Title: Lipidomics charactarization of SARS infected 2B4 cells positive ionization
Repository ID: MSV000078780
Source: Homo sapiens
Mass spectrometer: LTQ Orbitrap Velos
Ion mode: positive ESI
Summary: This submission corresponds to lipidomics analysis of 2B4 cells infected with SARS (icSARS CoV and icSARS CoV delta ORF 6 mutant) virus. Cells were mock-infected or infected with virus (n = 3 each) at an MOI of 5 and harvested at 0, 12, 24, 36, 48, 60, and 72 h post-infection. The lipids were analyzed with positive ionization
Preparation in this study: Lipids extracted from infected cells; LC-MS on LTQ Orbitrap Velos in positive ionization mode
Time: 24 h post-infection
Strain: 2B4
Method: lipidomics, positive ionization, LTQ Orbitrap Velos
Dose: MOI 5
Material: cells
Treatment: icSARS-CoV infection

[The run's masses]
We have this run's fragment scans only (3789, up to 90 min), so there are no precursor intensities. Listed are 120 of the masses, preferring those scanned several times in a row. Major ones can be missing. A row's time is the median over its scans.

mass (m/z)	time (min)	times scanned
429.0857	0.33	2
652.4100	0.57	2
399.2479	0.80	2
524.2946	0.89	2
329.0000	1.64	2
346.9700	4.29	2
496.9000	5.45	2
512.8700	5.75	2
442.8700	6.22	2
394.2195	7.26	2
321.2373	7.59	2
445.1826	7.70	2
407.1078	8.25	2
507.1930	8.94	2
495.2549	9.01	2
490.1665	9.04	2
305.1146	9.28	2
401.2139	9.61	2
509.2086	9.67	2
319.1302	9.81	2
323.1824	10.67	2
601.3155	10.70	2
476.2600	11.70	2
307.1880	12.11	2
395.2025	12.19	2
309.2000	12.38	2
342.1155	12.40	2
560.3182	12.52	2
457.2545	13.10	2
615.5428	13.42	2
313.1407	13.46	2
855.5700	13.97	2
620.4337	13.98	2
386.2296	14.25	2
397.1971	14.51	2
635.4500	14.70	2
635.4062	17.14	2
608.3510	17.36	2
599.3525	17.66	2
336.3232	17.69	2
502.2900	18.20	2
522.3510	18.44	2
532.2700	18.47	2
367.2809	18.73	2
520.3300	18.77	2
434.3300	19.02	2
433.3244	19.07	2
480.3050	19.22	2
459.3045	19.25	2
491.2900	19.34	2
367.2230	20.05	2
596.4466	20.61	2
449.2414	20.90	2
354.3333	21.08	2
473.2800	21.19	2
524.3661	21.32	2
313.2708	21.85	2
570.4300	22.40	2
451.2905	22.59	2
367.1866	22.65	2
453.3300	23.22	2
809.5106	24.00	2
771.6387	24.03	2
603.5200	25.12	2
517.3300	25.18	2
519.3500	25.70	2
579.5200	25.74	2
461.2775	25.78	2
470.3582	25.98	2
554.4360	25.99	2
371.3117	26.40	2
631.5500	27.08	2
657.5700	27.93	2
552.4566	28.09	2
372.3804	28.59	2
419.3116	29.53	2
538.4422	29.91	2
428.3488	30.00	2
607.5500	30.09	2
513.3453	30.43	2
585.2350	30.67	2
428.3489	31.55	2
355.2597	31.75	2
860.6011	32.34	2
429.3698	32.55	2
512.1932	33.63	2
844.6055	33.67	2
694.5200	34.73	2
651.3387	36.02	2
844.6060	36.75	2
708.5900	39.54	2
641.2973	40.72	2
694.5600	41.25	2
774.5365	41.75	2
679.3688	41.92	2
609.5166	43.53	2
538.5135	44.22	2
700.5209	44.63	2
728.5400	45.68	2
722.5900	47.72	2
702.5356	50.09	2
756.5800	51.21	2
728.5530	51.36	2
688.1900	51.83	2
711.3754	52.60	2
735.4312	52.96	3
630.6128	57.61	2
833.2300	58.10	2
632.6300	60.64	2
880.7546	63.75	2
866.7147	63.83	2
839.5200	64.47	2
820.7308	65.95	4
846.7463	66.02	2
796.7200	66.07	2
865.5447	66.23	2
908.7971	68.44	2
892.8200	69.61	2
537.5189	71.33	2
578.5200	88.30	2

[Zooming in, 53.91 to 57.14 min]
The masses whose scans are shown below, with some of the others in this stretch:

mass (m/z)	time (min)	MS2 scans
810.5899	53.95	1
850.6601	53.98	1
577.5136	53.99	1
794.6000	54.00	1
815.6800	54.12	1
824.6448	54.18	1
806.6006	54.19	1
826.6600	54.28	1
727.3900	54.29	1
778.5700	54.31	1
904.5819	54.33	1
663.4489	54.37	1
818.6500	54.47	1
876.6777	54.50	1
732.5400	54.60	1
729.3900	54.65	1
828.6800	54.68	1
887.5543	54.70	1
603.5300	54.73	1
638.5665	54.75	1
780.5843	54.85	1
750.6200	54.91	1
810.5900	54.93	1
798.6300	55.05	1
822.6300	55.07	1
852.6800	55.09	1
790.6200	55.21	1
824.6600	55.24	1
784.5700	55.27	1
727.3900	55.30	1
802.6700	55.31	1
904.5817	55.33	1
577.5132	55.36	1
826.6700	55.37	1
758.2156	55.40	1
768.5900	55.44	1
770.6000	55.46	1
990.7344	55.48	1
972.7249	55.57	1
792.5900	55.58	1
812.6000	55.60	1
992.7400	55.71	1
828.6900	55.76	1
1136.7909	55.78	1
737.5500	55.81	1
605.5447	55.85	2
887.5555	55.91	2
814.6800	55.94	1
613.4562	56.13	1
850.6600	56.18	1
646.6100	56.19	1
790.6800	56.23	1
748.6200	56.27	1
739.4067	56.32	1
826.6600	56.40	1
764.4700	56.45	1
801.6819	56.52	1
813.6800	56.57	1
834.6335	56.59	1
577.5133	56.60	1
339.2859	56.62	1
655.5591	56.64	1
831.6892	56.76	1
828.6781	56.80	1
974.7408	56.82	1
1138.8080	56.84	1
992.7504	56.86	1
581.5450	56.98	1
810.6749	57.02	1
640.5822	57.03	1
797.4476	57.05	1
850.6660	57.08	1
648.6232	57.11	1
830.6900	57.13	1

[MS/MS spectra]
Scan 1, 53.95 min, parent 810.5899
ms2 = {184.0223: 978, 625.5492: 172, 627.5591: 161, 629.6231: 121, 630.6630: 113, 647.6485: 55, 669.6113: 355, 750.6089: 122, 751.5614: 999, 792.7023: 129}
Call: Tentative composition C46H85NO8P+. This scan alone may not settle the call.
Peak formulas, by exact mass:
669.6113: C45H81O3+
625.5492: C42H73O3+
184.0223: C7H6NO5+

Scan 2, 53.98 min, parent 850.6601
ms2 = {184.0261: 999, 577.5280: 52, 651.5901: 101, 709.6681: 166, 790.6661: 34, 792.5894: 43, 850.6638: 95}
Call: Tentatively the lipid PC 42:3 (C50H94NO8P, [M+H-H2O]+). This scan alone may not settle the call.
Peak formulas, by exact mass:
850.6638: C50H93NO7P+ (precursor)
709.6681: C48H87NO2+•
651.5901: C44H77NO2+•
184.0261: C8H9O3P+•

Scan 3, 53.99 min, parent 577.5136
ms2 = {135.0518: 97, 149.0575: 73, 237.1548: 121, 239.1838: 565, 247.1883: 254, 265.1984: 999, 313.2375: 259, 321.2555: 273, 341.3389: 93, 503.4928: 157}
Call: Tentative composition C37H69O4+. This scan alone may not settle the call.

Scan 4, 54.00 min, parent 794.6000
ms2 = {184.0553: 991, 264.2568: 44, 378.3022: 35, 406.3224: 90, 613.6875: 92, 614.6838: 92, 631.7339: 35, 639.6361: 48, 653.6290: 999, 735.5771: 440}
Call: Tentative composition C46H85NO7P+. This scan alone may not settle the call. Some main peaks are unassigned, so the spectrum may be mixed.

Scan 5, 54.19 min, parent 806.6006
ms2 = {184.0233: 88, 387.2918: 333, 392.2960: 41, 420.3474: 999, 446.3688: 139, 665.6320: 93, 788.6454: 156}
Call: Tentative composition C47H85NO7P+. This scan alone may not settle the call.

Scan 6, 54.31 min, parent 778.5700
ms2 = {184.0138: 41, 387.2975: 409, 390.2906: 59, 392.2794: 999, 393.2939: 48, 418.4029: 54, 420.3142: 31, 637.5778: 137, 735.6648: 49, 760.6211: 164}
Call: Ion formula C45H81NO7P+; adduct and structure open. This scan alone may not settle the call.
Peak formulas, by exact mass:
387.2975: C22H44O3P+
184.0138: C7H7NO3P+

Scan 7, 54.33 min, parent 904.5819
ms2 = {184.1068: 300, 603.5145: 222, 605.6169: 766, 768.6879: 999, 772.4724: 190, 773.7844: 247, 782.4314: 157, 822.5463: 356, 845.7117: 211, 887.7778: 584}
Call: Tentative composition C47H87NO13P+. Some main peaks are unassigned, so the spectrum may be mixed.

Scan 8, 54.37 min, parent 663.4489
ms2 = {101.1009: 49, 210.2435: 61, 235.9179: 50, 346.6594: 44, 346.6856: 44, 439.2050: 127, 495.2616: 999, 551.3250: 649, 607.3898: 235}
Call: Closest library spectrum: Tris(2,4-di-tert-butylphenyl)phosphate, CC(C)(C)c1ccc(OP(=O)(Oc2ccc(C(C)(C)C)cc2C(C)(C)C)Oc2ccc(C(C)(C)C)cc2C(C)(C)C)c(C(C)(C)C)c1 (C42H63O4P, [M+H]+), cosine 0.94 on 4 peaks; too weak to name it.

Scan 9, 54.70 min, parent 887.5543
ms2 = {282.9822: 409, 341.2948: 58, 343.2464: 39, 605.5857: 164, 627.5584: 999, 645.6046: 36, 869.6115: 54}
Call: Tentatively the lipid PI 38:4 (C47H83O13P, [M+H]+). This scan alone may not settle the call.
Peak formulas, by exact mass:
282.9822: C7H8O10P+

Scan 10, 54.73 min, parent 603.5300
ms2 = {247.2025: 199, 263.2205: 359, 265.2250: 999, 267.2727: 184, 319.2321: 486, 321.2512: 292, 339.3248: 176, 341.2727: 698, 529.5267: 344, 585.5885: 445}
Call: Tentative composition C39H71O4+.

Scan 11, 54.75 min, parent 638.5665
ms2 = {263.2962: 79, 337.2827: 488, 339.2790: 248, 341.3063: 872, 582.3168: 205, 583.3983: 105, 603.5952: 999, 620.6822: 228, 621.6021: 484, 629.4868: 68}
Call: Tentative composition C39H76NO5+. Some main peaks are unassigned, so the spectrum may be mixed.

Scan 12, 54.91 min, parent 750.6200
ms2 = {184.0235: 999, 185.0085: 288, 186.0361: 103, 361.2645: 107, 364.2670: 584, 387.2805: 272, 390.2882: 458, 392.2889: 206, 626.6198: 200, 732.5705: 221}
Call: Tentative composition C45H84NO7+. This scan alone may not settle the call.
Peak formulas, by exact mass:
626.6198: C43H80NO+
392.2889: C24H40O4+•
390.2882: C28H38O+•
364.2670: C18H38NO6+
184.0235: C7H6NO5+

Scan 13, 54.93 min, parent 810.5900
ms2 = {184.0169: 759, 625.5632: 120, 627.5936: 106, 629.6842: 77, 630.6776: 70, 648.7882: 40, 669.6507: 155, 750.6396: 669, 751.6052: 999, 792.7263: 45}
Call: Tentative composition C46H85NO8P+. This scan alone may not settle the call.

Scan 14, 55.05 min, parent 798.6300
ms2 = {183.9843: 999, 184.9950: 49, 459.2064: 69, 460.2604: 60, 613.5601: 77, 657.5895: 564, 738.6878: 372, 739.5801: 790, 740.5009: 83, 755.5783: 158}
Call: Tentative composition C46H89NO7P+. This scan alone may not settle the call.
Peak formulas, by exact mass:
755.5783: C43H82NO7P+•
739.5801: C43H82NO6P+•
657.5895: C40H82O4P+

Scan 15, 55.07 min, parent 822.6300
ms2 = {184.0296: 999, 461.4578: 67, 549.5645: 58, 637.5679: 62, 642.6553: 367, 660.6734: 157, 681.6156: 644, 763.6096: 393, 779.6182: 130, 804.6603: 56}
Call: Ion C48H89NO7P+, likely [M+H]+ of C48H88NO7P; structure open.
Peak formulas, by exact mass:
637.5679: C47H73+

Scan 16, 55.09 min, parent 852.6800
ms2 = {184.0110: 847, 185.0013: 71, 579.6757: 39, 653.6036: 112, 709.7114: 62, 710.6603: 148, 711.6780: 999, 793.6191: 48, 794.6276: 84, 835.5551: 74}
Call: Tentative composition C50H95NO7P+. This scan alone may not settle the call.

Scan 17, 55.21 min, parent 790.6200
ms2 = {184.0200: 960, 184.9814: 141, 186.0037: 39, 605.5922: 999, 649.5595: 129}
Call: Ion formula C44H89NO8P+; adduct and structure open.

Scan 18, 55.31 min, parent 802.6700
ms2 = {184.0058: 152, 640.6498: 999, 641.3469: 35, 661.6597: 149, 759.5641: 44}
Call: Tentative composition C46H92NO9+. This scan alone may not settle the call.

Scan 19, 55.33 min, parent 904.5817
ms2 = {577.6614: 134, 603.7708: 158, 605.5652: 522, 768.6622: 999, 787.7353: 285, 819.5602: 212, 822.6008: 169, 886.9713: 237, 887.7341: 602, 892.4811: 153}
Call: Tentative composition C47H87NO13P+. Some main peaks are unassigned, so the spectrum may be mixed.

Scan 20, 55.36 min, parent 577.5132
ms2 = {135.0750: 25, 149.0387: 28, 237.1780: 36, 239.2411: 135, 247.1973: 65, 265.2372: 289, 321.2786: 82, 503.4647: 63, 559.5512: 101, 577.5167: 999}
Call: Ion formula C37H69O4+; adduct and structure open. This scan alone may not settle the call.

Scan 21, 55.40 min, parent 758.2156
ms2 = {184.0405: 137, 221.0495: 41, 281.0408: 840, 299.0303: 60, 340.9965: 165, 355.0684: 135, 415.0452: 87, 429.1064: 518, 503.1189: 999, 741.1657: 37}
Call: Likely siloxane background ion. This scan alone may not settle the call.

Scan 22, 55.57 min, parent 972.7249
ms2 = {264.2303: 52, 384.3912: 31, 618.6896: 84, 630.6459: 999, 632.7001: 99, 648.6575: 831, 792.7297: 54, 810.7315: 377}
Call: Tentative composition C54H102NO13+. This scan alone may not settle the call.

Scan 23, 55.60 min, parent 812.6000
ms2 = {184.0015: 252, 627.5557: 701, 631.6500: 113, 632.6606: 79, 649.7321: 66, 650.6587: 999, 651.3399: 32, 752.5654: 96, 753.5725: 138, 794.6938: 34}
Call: Tentative composition C46H85NO8P+. What was isolated is the M+2 isotope of that ion.

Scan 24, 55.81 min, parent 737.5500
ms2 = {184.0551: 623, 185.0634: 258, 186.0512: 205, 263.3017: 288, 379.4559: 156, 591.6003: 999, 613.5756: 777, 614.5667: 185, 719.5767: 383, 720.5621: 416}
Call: Tentative composition C42H78N2O6P+. This scan alone may not settle the call.

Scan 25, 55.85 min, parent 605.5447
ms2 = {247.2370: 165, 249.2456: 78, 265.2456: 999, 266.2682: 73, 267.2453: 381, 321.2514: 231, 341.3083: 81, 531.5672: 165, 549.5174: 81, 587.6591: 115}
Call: Tentative composition C39H73O4+.

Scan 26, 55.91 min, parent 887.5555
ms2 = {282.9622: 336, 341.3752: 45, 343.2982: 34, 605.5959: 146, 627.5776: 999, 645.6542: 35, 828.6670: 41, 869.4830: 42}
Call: Ion C47H84O13P+, likely [M+H]+ of C47H83O13P; structure open. This scan alone may not settle the call.
Peak formulas, by exact mass:
627.5776: C39H80O3P+
605.5959: C44H77+
341.3752: C23H49O+

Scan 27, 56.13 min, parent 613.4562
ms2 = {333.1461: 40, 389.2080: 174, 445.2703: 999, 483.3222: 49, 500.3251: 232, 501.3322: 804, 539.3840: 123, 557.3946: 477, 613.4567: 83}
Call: Candidate ion formulas, none certain: C42H61O3+ 0.77. If right, neutral C42H60O3, [M+H]+. Assuming C42H61O3+: peaks explained: 557.3946 C38H53O3+, 539.3840 C38H51O2+, 501.3322 C34H45O3+, 483.3222 C34H43O2+, 445.2703 C30H37O3+, 389.2080 C26H29O3+. Precursor loses C4H8 to 557.3946.

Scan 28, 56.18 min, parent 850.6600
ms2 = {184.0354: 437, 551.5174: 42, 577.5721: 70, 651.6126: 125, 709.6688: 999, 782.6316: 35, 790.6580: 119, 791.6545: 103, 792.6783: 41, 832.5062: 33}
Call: Tentative composition C50H93NO7P+.
Peak formulas, by exact mass:
184.0354: C4H11NO5P+

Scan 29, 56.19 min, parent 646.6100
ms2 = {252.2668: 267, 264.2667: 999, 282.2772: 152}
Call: Level 3: Cer 18:1;O2/24:2 | C42H79NO3 | [M+H]+.
Peak formulas, by exact mass:
282.2772: C18H36NO+
264.2667: C18H34N+
252.2668: C17H34N+

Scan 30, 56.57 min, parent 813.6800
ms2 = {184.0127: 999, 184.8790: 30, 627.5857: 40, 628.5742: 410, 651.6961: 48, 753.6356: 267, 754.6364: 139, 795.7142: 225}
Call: Tentative composition C47H94N2O6P+. This scan alone may not settle the call.

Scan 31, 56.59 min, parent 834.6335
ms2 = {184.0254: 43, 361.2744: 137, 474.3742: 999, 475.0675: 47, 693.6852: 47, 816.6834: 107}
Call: Tentative composition C49H89NO7P+. This scan alone may not settle the call.

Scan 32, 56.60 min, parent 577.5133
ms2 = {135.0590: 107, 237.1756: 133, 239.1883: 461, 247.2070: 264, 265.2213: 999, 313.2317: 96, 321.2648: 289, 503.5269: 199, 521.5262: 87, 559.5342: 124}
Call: Ion formula C37H69O4+; adduct and structure open. This scan alone may not settle the call.

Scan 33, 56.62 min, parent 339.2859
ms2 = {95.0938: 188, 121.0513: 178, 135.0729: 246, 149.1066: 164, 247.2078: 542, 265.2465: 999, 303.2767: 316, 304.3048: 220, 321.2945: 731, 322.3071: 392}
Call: Tentative composition C21H39O3+. This scan alone may not settle the call. Some main peaks are unassigned, so the spectrum may be mixed.

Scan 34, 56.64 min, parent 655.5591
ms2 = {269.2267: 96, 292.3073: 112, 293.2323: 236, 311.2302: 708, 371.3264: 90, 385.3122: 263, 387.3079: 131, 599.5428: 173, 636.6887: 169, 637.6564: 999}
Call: Tentative composition C43H75O4+. This scan alone may not settle the call. Some main peaks are unassigned, so the spectrum may be mixed.

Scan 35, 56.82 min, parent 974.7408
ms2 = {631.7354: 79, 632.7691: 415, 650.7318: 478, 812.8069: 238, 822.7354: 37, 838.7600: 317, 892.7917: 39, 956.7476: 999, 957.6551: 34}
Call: Tentative composition C54H104NO13+. This scan alone may not settle the call.

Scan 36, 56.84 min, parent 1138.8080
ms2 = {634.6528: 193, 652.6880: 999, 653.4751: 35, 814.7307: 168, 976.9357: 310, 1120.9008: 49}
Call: Tentative composition C60H116NO18+. This scan alone may not settle the call.

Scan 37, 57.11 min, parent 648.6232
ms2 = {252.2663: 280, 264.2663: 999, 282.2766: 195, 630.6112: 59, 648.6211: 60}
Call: Lipid: Cer 18:1;O2/24:1 (C42H81NO3, [M+H]+).
Peak formulas, by exact mass:
648.6211: C42H82NO3+ (precursor)
630.6112: C42H80NO2+ (H2O lost)
282.2766: C18H36NO+
264.2663: C18H34N+
252.2663: C17H34N+

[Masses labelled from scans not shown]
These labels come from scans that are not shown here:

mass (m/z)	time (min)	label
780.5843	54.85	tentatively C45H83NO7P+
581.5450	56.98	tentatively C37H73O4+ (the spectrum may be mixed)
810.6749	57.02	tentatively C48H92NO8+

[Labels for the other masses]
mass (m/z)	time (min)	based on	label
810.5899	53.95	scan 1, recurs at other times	tentatively C46H85NO8P+ (perhaps background, or a peak's tail)
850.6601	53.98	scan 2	tentatively PC 42:3, C50H94NO8P [M+H-H2O]+
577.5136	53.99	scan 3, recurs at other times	tentatively C37H69O4+ (perhaps background, or a peak's tail)
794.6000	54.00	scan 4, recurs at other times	tentatively C46H85NO7P+ (the spectrum may be mixed) (perhaps background, or a peak's tail)
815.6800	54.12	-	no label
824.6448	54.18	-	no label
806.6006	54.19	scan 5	tentatively C47H85NO7P+
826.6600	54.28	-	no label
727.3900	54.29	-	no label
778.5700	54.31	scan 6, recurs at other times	probably C45H81NO7P+ (perhaps background, or a peak's tail)
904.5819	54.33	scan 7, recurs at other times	tentatively C47H87NO13P+ (the spectrum may be mixed) (perhaps background, or a peak's tail)
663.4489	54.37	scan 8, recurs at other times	no label (perhaps background, or a peak's tail)
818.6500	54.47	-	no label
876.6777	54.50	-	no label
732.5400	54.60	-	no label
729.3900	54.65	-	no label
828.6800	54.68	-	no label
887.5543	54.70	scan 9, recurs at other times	tentatively PI 38:4, C47H83O13P [M+H]+ (perhaps background, or a peak's tail)
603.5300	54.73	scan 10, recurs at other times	tentatively C39H71O4+ (perhaps background, or a peak's tail)
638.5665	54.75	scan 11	tentatively C39H76NO5+ (the spectrum may be mixed)
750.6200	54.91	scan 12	tentatively C45H84NO7+
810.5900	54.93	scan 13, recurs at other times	tentatively C46H85NO8P+ (perhaps background, or a peak's tail)
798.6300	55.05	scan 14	tentatively C46H89NO7P+
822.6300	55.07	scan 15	probably C48H88NO7P [M+H]+
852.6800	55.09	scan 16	tentatively C50H95NO7P+
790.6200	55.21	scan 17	probably C44H89NO8P+
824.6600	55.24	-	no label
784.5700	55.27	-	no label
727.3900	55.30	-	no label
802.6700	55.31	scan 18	tentatively C46H92NO9+
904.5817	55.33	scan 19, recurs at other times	tentatively C47H87NO13P+ (the spectrum may be mixed) (perhaps background, or a peak's tail)
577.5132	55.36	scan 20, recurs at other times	probably C37H69O4+ (perhaps background, or a peak's tail)
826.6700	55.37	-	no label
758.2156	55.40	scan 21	probably a siloxane background ion
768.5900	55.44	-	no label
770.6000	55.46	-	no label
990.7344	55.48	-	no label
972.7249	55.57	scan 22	tentatively C54H102NO13+
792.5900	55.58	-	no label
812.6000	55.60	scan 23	perhaps an isotope peak of C46H85NO8P+
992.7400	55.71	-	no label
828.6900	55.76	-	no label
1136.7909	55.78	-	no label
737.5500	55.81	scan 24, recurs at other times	tentatively C42H78N2O6P+ (perhaps background, or a peak's tail)
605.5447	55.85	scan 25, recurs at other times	tentatively C39H73O4+ (perhaps background, or a peak's tail)
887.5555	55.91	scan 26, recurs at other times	probably C47H83O13P [M+H]+ (perhaps background, or a peak's tail)
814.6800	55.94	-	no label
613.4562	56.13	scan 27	no label
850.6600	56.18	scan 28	tentatively C50H93NO7P+
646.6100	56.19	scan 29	Cer 18:1;O2/24:2, C42H79NO3 [M+H]+
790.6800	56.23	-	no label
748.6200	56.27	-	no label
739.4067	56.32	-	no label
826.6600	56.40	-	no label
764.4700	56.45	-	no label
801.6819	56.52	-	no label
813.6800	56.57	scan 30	tentatively C47H94N2O6P+
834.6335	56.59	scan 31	tentatively C49H89NO7P+
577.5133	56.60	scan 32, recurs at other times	probably C37H69O4+ (perhaps background, or a peak's tail)
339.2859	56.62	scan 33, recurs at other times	tentatively C21H39O3+ (the spectrum may be mixed) (perhaps background, or a peak's tail)
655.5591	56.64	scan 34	tentatively C43H75O4+ (the spectrum may be mixed)
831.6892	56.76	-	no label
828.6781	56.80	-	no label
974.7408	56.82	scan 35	tentatively C54H104NO13+
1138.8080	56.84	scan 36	tentatively C60H116NO18+
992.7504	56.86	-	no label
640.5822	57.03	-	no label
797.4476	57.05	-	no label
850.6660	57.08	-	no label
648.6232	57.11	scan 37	Cer 18:1;O2/24:1, C42H81NO3 [M+H]+
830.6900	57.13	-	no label